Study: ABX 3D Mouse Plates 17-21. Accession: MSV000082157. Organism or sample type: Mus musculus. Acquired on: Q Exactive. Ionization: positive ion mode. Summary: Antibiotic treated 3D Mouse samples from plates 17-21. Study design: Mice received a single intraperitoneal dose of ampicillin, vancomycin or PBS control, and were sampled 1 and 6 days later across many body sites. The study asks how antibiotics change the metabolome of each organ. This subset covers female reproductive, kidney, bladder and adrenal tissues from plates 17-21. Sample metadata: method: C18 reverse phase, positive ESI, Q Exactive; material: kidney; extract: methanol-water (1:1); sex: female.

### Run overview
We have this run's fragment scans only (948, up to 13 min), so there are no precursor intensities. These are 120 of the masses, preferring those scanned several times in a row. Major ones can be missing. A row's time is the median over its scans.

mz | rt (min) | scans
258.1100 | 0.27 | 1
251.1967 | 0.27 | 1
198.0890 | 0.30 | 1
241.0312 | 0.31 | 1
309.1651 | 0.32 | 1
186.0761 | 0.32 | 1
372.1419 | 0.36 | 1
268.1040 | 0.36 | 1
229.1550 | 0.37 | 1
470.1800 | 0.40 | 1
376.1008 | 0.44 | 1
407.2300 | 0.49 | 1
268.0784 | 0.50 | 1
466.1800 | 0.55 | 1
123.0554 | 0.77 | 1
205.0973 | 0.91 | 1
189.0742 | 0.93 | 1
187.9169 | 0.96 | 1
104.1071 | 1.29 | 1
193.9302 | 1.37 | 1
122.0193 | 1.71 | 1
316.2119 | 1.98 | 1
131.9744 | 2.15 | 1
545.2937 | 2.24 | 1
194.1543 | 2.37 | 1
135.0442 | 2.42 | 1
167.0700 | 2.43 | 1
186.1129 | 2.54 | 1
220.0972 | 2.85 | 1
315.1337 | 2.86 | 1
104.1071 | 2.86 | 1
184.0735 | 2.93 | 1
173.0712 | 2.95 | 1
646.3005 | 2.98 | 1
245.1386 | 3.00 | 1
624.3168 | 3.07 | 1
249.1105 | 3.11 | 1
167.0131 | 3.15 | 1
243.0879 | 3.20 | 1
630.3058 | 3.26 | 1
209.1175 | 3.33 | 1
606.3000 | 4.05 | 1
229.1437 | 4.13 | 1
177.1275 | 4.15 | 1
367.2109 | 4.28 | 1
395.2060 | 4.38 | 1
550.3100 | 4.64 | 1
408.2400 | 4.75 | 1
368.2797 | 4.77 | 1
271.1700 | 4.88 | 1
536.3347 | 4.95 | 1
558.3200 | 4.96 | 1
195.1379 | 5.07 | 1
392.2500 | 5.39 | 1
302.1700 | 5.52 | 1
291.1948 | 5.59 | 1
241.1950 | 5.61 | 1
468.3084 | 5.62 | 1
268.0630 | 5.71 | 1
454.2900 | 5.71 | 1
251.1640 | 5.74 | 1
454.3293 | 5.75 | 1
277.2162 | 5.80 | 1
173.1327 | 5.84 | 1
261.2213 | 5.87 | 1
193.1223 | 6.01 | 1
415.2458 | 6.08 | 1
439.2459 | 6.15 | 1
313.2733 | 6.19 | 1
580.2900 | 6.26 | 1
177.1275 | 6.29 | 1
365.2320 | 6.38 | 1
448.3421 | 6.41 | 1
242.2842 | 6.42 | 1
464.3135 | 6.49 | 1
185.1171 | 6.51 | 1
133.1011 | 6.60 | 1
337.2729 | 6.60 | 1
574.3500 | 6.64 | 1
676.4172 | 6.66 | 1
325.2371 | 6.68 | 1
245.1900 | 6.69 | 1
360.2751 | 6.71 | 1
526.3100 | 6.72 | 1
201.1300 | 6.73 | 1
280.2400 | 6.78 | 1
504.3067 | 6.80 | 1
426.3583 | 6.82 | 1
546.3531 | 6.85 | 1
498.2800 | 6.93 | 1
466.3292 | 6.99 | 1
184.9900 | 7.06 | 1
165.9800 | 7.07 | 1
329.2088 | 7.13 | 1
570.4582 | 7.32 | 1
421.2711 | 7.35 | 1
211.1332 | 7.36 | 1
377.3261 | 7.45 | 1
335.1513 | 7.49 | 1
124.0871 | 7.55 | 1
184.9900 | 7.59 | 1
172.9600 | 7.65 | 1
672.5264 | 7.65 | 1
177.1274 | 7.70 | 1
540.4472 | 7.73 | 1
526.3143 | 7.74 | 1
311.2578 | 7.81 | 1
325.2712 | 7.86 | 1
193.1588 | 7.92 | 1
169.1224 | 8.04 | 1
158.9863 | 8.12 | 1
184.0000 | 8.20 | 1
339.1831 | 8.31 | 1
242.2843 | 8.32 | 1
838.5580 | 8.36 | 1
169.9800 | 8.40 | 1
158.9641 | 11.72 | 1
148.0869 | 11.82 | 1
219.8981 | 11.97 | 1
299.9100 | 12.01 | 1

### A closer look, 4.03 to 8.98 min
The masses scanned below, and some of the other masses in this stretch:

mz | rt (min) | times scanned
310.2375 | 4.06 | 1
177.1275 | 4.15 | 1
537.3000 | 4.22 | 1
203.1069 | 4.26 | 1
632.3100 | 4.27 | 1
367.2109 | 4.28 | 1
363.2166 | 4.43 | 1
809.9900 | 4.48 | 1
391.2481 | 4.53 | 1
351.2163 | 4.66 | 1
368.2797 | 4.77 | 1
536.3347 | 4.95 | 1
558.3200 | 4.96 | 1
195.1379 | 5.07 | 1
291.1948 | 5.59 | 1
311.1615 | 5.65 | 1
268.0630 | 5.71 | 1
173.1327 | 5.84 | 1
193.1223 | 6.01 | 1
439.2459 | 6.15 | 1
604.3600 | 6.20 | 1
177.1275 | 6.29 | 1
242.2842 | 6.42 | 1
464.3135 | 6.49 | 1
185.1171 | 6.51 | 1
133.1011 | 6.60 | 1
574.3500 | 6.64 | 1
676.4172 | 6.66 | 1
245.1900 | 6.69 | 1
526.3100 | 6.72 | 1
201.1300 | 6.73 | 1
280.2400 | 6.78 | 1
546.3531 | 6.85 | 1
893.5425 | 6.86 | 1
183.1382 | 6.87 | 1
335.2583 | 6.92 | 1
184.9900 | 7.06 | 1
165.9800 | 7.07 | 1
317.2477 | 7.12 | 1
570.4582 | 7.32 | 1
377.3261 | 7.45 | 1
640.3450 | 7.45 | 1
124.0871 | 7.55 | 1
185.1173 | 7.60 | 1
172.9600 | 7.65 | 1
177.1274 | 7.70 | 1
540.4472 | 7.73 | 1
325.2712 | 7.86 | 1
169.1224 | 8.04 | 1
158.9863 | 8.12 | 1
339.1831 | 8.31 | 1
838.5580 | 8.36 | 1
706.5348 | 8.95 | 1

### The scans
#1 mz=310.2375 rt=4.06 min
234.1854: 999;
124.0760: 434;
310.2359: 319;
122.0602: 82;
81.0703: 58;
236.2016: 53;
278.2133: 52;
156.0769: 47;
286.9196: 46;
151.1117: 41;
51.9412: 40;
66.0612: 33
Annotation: Tentative composition C18H32NO3+.
Annotated peaks:
81.0703 C6H9+
122.0602 C7H8NO+ (C11H24O2 lost)
124.0760 C7H10NO+ (C11H22O2 lost)
151.1117 C10H15O+ (C8H17NO2 lost)
234.1854 C15H24NO+ (C3H8O2 lost)
236.2016 C15H26NO+ (C3H6O2 lost)
310.2359 C18H32NO3+ (precursor)

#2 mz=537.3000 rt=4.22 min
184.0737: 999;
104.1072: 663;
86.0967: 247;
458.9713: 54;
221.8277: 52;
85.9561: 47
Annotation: Low-mass fragments fit 104.1072 C5H14NO+, 86.0967 C5H12N+. Often a marker: 104.1072 (choline); isomers are possible. No formula scored well. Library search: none.

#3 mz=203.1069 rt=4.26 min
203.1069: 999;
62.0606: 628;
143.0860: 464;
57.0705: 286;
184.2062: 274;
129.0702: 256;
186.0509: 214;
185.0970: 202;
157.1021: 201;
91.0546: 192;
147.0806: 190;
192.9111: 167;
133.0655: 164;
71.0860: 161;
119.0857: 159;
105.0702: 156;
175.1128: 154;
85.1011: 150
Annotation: The ion is C13H15O2+.
Annotated peaks:
57.0705 C4H9+ (C9H6O2 lost)
71.0860 C5H11+ (C8H4O2 lost)
91.0546 C7H7+ (C6H8O2 lost)
105.0702 C8H9+ (C5H6O2 lost)
119.0857 C9H11+ (C4H4O2 lost)
129.0702 C10H9+ (C3H6O2 lost)
133.0655 C9H9O+ (C4H6O lost)
143.0860 C11H11+ (C2H4O2 lost)
147.0806 C10H11O+ (C3H4O lost)
157.1021 C12H13+ (CH2O2 lost)
175.1128 C12H15O+ (CO lost)
185.0970 C13H13O+ (H2O lost)
203.1069 C13H15O2+ (precursor)

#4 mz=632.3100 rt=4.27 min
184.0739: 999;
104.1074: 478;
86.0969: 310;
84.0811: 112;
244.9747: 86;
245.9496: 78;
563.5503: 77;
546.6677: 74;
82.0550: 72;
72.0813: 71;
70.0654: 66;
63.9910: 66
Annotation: A weak lead: LPC 24:7, C32H52NO7P, [M+K]+.
Annotated peaks:
70.0654 C4H8N+
72.0813 C4H10N+
84.0811 C5H10N+
86.0969 C5H12N+
104.1074 C5H14NO+

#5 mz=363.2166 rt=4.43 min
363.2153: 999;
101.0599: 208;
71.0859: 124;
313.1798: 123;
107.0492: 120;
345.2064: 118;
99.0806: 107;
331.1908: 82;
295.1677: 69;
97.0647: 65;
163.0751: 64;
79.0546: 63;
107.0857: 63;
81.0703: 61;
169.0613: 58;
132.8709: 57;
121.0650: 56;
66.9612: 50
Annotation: The ion is C21H31O5+.
Annotated peaks:
71.0859 C5H11+
79.0546 C6H7+
81.0703 C6H9+
97.0647 C6H9O+
99.0806 C6H11O+
101.0599 C5H9O2+
107.0492 C7H7O+
107.0857 C8H11+
121.0650 C8H9O+
163.0751 C10H11O2+
313.1798 C20H25O3+
331.1908 C20H27O4+ (CH4O lost)
345.2064 C21H29O4+ (H2O lost)
363.2153 C21H31O5+ (precursor)

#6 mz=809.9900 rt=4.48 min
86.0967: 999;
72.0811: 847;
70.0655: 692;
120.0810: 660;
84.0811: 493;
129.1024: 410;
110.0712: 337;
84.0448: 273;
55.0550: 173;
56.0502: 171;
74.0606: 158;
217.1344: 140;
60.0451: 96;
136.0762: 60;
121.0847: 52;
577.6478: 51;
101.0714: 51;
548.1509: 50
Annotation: Low-mass fragments fit 136.0762 C8H10NO+, 129.1024 C6H13N2O+, 120.0810 C8H10N+, 110.0712 C5H8N3+, 101.0714 C4H9N2O+, 86.0967 C5H12N+, 84.0811 C5H10N+, 84.0448 C4H6NO+, 74.0606 C3H8NO+, 72.0811 C4H10N+, 70.0655 C4H8N+. Often a marker: 120.0810 (phenylalanine immonium), 110.0712 (histidine immonium), 86.0967 (leucine or isoleucine immonium); isomers are possible. No formula scored well. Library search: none.

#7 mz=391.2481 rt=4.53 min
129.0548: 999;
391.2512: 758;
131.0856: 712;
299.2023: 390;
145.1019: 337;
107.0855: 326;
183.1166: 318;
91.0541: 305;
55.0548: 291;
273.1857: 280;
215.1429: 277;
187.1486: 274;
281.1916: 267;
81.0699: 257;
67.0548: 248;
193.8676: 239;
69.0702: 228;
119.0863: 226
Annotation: The ion is C23H35O5+.
Annotated peaks:
55.0548 C4H7+
67.0548 C5H7+
69.0702 C5H9+
81.0699 C6H9+
91.0541 C7H7+
107.0855 C8H11+
119.0863 C9H11+
129.0548 C6H9O3+
131.0856 C10H11+
145.1019 C11H13+
183.1166 C14H15+
187.1486 C14H19+
215.1429 C15H19O+ (C8H16O4 lost)
273.1857 C18H25O2+ (C5H10O3 lost)
391.2512 C23H35O5+ (precursor)

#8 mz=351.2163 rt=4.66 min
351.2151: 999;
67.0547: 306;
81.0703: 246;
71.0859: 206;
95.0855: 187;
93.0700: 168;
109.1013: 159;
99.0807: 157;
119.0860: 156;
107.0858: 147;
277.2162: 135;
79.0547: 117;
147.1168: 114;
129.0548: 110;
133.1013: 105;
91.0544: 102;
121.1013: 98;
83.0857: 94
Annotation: The ion is C20H31O5+.
Annotated peaks:
67.0547 C5H7+
71.0859 C5H11+
79.0547 C6H7+
81.0703 C6H9+
83.0857 C6H11+
91.0544 C7H7+
93.0700 C7H9+
95.0855 C7H11+
99.0807 C6H11O+
107.0858 C8H11+
109.1013 C8H13+
119.0860 C9H11+
121.1013 C9H13+
129.0548 C6H9O3+
133.1013 C10H13+
147.1168 C11H15+
277.2162 C18H29O2+ (C2H2O3 lost)
351.2151 C20H31O5+ (precursor)

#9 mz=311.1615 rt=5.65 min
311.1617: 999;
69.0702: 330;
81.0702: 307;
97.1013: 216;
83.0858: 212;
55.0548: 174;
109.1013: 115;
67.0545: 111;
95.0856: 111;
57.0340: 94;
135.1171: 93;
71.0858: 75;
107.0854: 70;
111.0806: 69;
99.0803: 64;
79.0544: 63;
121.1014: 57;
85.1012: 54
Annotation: Tentative composition C18H24NaO3+. This ion alone may not settle the call.
Annotated peaks:
55.0548 C4H7+
57.0340 C3H5O+
67.0545 C5H7+
69.0702 C5H9+
71.0858 C5H11+
79.0544 C6H7+
81.0702 C6H9+
83.0858 C6H11+
85.1012 C6H13+
95.0856 C7H11+
97.1013 C7H13+
99.0803 C6H11O+
107.0854 C8H11+
109.1013 C8H13+
111.0806 C7H11O+
121.1014 C9H13+ (C9H11NaO3 lost)
135.1171 C10H15+ (C8H9NaO3 lost)
311.1617 C18H24NaO3+ (precursor)

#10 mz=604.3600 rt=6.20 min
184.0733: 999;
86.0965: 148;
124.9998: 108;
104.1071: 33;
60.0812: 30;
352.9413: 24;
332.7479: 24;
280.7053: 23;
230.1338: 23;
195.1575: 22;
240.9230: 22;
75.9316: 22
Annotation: Tentative composition C30H55NO9P+.
Annotated peaks:
86.0965 C5H12N+
124.9998 C2H6O4P+
184.0733 C5H15NO4P+

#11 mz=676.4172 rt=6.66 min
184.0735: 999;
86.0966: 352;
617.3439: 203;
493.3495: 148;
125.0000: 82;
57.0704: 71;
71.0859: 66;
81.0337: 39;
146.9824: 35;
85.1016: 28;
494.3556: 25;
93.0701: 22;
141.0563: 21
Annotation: A weak lead: PC 26:3;O2, C34H62NO10P, [M+H]+. This ion alone may not settle the call.
Annotated peaks:
57.0704 C4H9+
71.0859 C5H11+
86.0966 C5H12N+
125.0000 C2H6O4P+
184.0735 C5H15NO4P+
617.3439 C31H54O10P+ (C3H9N lost)

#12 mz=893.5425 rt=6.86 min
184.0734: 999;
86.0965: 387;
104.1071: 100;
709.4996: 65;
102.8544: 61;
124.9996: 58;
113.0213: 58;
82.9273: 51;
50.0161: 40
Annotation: Low-mass fragments fit 104.1071 C5H14NO+, 86.0965 C5H12N+. No formula scored well. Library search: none.

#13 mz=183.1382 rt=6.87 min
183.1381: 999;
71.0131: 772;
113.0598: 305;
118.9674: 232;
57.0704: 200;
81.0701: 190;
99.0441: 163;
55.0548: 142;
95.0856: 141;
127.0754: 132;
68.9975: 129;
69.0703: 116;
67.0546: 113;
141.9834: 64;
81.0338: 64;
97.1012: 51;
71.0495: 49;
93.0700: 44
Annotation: C11H19O2+; most likely C11H18O2 as [M+H]+. No structure assigned.
Chance of each structure for C11H18O2 [M+H]+:
2-hexyl-2,3-dihydropyran-4-one, CCCCCCC1CC(=O)C=CO1 (18%)
4-hexyl-3-hydroxycyclopent-2-en-1-one, CCCCCCC1CC(=O)C=C1O (4%)
3-methyl-2-pentyl-2,3-dihydropyran-4-one, CCCCCC1OC=CC(=O)C1C (4%)
2-methyl-2-pentyl-3H-pyran-4-one, CCCCCC1(C)CC(=O)C=CO1 (4%)
none of these (70%)
Annotated peaks:
55.0548 C4H7+ (C7H12O2 lost)
57.0704 C4H9+ (C7H10O2 lost)
67.0546 C5H7+ (C6H12O2 lost)
68.9975 C3HO2+ (C8H18 lost)
69.0703 C5H9+ (C6H10O2 lost)
71.0131 C3H3O2+ (C8H16 lost)
71.0495 C4H7O+ (C7H12O lost)
81.0338 C5H5O+ (C6H14O lost)
81.0701 C6H9+ (C5H10O2 lost)
93.0700 C7H9+ (C4H10O2 lost)
95.0856 C7H11+ (C4H8O2 lost)
97.1012 C7H13+ (C4H6O2 lost)
99.0441 C5H7O2+ (C6H12 lost)
113.0598 C6H9O2+ (C5H10 lost)
127.0754 C7H11O2+ (C4H8 lost)
183.1381 C11H19O2+ (precursor)

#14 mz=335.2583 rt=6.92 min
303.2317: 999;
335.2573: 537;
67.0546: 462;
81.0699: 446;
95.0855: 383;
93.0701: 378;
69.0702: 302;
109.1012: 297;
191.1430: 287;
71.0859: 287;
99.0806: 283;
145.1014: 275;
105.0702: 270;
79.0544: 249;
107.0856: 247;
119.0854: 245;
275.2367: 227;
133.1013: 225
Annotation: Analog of FA 18:4; mass difference +58.0419, +C3H6O. Ion C21H35O3+, neutral C21H34O3. Treat the relationship as a lead only.
Annotated peaks:
67.0546 C5H7+
69.0702 C5H9+
71.0859 C5H11+
79.0544 C6H7+
81.0699 C6H9+
93.0701 C7H9+
95.0855 C7H11+
99.0806 C6H11O+
105.0702 C8H9+
107.0856 C8H11+
109.1012 C8H13+
119.0854 C9H11+
133.1013 C10H13+
145.1014 C11H13+ (C10H22O3 lost)
191.1430 C13H19O+ (C8H16O2 lost)
335.2573 C21H35O3+ (precursor)

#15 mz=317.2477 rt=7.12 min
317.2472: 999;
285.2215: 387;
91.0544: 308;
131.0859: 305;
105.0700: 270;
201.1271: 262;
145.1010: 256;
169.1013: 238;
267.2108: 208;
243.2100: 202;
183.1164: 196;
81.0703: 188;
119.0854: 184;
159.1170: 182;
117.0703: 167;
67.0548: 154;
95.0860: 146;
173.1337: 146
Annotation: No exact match. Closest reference: FA 20:4;O ([M+H-H2O]+ 303.2319), shifted by +14.0157 (+CH2). Ion formula C21H33O2+. Most simply one more CH2 (methylated form or homolog), position undetermined. The link is tentative.
Annotated peaks:
67.0548 C5H7+
81.0703 C6H9+
91.0544 C7H7+
95.0860 C7H11+
105.0700 C8H9+
117.0703 C9H9+
119.0854 C9H11+ (C12H22O2 lost)
131.0859 C10H11+ (C11H22O2 lost)
145.1010 C11H13+ (C10H20O2 lost)
159.1170 C12H15+ (C9H18O2 lost)
169.1013 C13H13+
201.1271 C14H17O+ (C7H16O lost)
243.2100 C18H27+ (C3H6O2 lost)
267.2108 C20H27+
285.2215 C20H29O+ (CH4O lost)
317.2472 C21H33O2+ (precursor)

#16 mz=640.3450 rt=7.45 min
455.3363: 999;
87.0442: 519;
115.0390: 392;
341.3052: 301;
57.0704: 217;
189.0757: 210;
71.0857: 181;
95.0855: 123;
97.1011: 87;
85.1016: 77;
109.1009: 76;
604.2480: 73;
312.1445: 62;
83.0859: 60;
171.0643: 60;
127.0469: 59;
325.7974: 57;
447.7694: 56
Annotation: The ion is C29H55NO12P+. Likely class: Glycerophospholipids.
Annotated peaks:
57.0704 C4H9+
71.0857 C5H11+
83.0859 C6H11+
85.1016 C6H13+
87.0442 C4H7O2+
95.0855 C7H11+
97.1011 C7H13+
109.1009 C8H13+
115.0390 C5H7O3+
171.0643 C8H11O4+
189.0757 C8H13O5+
312.1445 C15H22NO6+
341.3052 C21H41O3+
455.3363 C26H47O6+ (C3H8NO6P lost)

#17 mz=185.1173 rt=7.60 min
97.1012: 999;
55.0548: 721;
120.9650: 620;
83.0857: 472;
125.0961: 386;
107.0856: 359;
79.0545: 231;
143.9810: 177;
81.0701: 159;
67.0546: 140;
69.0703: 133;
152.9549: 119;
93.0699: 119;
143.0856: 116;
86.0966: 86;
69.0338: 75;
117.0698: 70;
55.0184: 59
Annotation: The ion is C10H17O3+.
Annotated peaks:
55.0184 C3H3O+ (C7H14O2 lost)
55.0548 C4H7+ (C6H10O3 lost)
67.0546 C5H7+ (C5H10O3 lost)
69.0338 C4H5O+ (C6H12O2 lost)
69.0703 C5H9+ (C5H8O3 lost)
79.0545 C6H7+ (C4H10O3 lost)
81.0701 C6H9+ (C4H8O3 lost)
83.0857 C6H11+ (C4H6O3 lost)
93.0699 C7H9+ (C3H8O3 lost)
97.1012 C7H13+ (C3H4O3 lost)
107.0856 C8H11+ (C2H6O3 lost)
117.0698 C9H9+
125.0961 C8H13O+ (C2H4O2 lost)

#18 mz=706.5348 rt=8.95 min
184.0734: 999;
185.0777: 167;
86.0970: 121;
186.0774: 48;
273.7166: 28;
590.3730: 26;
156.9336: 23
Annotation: C38H77NO8P+; most likely C38H76NO8P as [M+H]+. No structure assigned. Likely class: Glycerophospholipids.
Annotated peaks:
86.0970 C5H12N+
184.0734 C5H15NO4P+

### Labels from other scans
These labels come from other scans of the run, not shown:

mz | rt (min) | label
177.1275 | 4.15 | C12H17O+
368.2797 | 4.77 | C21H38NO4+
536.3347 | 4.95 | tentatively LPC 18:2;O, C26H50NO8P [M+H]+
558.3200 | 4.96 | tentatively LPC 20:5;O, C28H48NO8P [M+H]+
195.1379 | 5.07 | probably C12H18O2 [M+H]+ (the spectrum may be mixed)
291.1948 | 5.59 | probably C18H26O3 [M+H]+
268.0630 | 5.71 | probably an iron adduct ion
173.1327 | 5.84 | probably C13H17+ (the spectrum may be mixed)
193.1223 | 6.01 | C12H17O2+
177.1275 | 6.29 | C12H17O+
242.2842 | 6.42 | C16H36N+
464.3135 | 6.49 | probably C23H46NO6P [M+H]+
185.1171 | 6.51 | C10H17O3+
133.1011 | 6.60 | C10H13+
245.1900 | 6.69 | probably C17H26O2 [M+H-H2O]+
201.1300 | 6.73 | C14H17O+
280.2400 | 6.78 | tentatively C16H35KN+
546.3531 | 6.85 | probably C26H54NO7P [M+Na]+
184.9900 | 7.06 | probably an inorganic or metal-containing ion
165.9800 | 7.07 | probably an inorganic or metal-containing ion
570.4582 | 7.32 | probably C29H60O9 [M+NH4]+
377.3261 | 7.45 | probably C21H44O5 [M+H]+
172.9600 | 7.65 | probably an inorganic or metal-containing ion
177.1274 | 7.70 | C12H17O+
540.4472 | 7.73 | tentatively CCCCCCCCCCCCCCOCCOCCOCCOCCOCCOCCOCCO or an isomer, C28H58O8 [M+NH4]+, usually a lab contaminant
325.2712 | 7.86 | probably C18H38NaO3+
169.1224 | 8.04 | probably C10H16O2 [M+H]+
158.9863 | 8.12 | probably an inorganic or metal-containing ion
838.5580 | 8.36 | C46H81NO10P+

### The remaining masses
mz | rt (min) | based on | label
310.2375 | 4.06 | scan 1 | tentatively C18H32NO3+
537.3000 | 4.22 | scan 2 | unassigned
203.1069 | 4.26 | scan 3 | C13H15O2+
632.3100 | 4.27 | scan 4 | tentatively LPC 24:7, C32H52NO7P [M+K]+
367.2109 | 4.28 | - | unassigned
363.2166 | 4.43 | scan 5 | C21H31O5+
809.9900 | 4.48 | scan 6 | unassigned
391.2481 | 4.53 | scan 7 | C23H35O5+
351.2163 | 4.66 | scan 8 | C20H31O5+
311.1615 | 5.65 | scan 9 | tentatively C18H24NaO3+
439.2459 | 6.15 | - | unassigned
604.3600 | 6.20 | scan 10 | tentatively C30H55NO9P+
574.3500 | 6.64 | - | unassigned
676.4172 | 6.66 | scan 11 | tentatively PC 26:3;O2, C34H62NO10P [M+H]+
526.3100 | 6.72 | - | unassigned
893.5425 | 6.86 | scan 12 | unassigned
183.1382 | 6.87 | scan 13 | probably C11H18O2 [M+H]+
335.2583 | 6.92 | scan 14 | C21H35O3+
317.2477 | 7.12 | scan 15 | C21H33O2+
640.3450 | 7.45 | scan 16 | C29H55NO12P+
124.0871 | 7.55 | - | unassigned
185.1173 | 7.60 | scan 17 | C10H17O3+
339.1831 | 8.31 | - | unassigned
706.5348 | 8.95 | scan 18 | probably C38H76NO8P [M+H]+